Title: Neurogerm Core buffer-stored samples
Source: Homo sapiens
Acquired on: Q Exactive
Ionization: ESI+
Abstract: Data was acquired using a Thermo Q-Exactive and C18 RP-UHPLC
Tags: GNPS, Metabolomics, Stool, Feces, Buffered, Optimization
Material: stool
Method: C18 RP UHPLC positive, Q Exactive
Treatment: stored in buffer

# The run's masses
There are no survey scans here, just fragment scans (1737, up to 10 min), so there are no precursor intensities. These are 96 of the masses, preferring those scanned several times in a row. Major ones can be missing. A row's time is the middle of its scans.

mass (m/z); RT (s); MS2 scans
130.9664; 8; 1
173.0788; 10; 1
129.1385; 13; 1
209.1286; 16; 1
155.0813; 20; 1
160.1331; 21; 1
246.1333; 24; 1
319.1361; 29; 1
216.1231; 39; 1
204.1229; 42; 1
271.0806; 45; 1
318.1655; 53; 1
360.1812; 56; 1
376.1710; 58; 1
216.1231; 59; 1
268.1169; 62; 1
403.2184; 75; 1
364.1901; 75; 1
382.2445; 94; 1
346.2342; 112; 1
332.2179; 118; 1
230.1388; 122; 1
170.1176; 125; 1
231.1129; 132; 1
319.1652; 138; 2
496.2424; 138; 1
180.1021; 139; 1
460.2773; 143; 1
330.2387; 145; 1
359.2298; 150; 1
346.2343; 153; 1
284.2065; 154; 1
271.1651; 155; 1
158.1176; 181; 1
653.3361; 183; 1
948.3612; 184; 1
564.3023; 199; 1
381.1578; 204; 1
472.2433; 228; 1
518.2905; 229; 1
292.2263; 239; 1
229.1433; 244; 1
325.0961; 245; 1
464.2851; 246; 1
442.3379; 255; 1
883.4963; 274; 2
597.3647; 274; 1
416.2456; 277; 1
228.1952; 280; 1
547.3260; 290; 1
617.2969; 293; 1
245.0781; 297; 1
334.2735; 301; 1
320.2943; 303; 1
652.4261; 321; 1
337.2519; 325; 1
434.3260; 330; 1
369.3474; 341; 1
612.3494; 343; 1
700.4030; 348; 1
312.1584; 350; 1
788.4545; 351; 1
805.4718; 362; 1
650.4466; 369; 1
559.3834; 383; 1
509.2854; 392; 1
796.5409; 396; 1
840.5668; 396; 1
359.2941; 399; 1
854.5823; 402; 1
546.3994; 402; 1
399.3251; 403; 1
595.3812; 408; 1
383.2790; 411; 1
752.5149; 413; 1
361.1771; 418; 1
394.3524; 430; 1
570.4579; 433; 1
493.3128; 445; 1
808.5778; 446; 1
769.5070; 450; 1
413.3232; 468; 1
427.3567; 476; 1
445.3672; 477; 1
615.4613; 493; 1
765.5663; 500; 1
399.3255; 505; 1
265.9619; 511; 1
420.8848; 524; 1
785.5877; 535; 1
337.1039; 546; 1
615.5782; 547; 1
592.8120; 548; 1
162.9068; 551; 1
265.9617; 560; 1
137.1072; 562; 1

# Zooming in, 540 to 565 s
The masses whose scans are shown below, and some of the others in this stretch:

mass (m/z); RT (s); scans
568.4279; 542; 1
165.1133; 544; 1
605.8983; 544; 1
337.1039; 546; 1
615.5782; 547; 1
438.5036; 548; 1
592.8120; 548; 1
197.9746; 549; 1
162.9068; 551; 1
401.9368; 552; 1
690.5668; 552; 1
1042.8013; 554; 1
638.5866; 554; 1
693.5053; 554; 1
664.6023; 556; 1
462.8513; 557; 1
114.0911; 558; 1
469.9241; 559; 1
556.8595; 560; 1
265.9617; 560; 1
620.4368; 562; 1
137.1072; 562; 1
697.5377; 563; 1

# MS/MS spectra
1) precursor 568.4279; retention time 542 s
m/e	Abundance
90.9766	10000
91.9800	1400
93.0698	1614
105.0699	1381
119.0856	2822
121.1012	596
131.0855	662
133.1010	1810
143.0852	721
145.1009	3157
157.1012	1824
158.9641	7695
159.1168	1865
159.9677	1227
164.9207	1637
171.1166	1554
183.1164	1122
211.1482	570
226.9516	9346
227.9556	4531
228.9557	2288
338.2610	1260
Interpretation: By mass alone: 171.1166 C13H15+, 159.1168 C12H15+, 157.1012 C12H13+, 145.1009 C11H13+, 143.0852 C11H11+, 133.1010 C10H13+, 131.0855 C10H11+, 121.1012 C9H13+, 119.0856 C9H11+, 105.0699 C8H9+, 93.0698 C7H9+. Formula: undetermined. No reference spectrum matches.

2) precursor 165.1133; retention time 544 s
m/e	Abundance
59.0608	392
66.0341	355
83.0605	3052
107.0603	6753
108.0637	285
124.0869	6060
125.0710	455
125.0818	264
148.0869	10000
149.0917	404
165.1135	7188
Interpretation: Composition C8H13N4+; not identified further.
Peaks: m/z 83.0605 C4H7N2+ (C4H6N2 lost); m/z 107.0603 C6H7N2+ (C2H6N2 lost); m/z 124.0869 C6H10N3+ (C2H3N lost); m/z 148.0869 C8H10N3+ (NH3 lost); m/z 165.1135 C8H13N4+ (precursor)

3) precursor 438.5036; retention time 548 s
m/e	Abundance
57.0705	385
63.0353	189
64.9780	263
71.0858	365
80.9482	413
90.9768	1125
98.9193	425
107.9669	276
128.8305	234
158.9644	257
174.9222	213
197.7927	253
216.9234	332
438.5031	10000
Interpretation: Likely inorganic or metal-containing ion.

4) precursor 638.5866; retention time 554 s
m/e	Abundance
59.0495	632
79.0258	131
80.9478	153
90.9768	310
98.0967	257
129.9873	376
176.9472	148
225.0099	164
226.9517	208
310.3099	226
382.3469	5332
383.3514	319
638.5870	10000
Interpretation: Tentative composition C43H76NO2+.
Peaks: m/z 59.0495 C3H7O+; m/z 98.0967 C6H12N+; m/z 310.3099 C20H40NO+; m/z 382.3469 C27H44N+; m/z 638.5870 C43H76NO2+ (precursor)

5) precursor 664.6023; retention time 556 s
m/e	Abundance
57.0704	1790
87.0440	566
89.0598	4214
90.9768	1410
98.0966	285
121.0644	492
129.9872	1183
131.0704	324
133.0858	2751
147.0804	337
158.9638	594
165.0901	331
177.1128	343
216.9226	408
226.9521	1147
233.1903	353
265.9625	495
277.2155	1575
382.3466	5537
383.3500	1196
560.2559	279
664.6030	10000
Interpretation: By mass alone: 131.0704 C6H11O3+, 98.0966 C6H12N+, 89.0598 C4H9O2+, 87.0440 C4H7O2+, 57.0704 C4H9+. Formula: undetermined. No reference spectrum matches.

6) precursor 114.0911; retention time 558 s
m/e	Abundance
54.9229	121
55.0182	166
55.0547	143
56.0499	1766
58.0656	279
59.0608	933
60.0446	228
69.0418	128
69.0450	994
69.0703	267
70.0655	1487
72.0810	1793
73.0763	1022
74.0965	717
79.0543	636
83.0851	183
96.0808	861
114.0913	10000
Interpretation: Composition C6H12NO+; not identified further.
Peaks: m/z 55.0182 C3H3O+ (C3H9N lost); m/z 55.0547 C4H7+ (C2H5NO lost); m/z 56.0499 C3H6N+ (C3H6O lost); m/z 58.0656 C3H8N+ (C3H4O lost); m/z 60.0446 C2H6NO+ (C4H6 lost); m/z 69.0703 C5H9+ (CH3NO lost); m/z 70.0655 C4H8N+ (C2H4O lost); m/z 72.0810 C4H10N+ (C2H2O lost); m/z 79.0543 C6H7+ (H2O + NH3 lost); m/z 96.0808 C6H10N+ (H2O lost); m/z 114.0913 C6H12NO+ (precursor)

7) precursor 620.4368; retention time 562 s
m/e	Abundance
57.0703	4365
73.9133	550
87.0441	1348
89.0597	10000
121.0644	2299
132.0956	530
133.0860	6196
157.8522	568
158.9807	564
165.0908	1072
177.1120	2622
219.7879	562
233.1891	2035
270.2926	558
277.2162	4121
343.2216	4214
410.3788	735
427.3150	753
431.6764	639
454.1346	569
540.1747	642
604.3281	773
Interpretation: [M+NH4]+ of C32H58O10; a weak lead is CCCCCCCCc1ccc(OCCOCCOCCOCCOCCOCCOCCOCCOCCO)cc1 or something close to it.
Peaks: m/z 57.0703 C4H9+; m/z 87.0441 C4H7O2+; m/z 89.0597 C4H9O2+; m/z 121.0644 C8H9O+; m/z 133.0860 C6H13O3+; m/z 165.0908 C10H13O2+; m/z 177.1120 C8H17O4+; m/z 233.1891 C16H25O+; m/z 277.2162 C18H29O2+; m/z 410.3788 C29H48N+

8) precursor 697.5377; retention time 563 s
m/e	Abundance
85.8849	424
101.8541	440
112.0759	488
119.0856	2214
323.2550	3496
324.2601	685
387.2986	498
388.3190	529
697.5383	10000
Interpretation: Ion C42H74NaO6+, likely [M+Na]+ of C42H74O6; structure open. Another ion of the same compound would help confirm this.
Peaks: m/z 119.0856 C9H11+; m/z 323.2550 C18H36NaO3+; m/z 697.5383 C42H74NaO6+ (precursor)

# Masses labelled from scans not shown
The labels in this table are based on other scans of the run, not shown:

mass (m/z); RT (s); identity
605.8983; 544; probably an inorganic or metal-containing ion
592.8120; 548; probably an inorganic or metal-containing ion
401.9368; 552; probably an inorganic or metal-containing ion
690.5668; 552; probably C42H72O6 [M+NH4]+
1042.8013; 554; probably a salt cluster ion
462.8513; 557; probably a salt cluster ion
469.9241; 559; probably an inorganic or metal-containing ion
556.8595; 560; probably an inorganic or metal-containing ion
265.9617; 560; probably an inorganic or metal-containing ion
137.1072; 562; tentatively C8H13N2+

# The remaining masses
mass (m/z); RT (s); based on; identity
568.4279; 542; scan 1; no label
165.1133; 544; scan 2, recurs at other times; C8H13N4+ (perhaps background, or a peak's tail)
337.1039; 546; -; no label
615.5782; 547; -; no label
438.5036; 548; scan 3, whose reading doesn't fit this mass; no label
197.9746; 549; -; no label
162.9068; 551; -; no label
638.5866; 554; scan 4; tentatively C43H76NO2+
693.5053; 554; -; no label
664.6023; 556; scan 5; no label
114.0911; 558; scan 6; C6H12NO+
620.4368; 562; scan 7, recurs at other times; tentatively CCCCCCCCc1ccc(OCCOCCOCCOCCOCCOCCOCCOCCOCCO)cc1 or an isomer, C32H58O10 [M+NH4]+, usually a lab contaminant (perhaps background, or a peak's tail)
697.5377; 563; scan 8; probably C42H74O6 [M+Na]+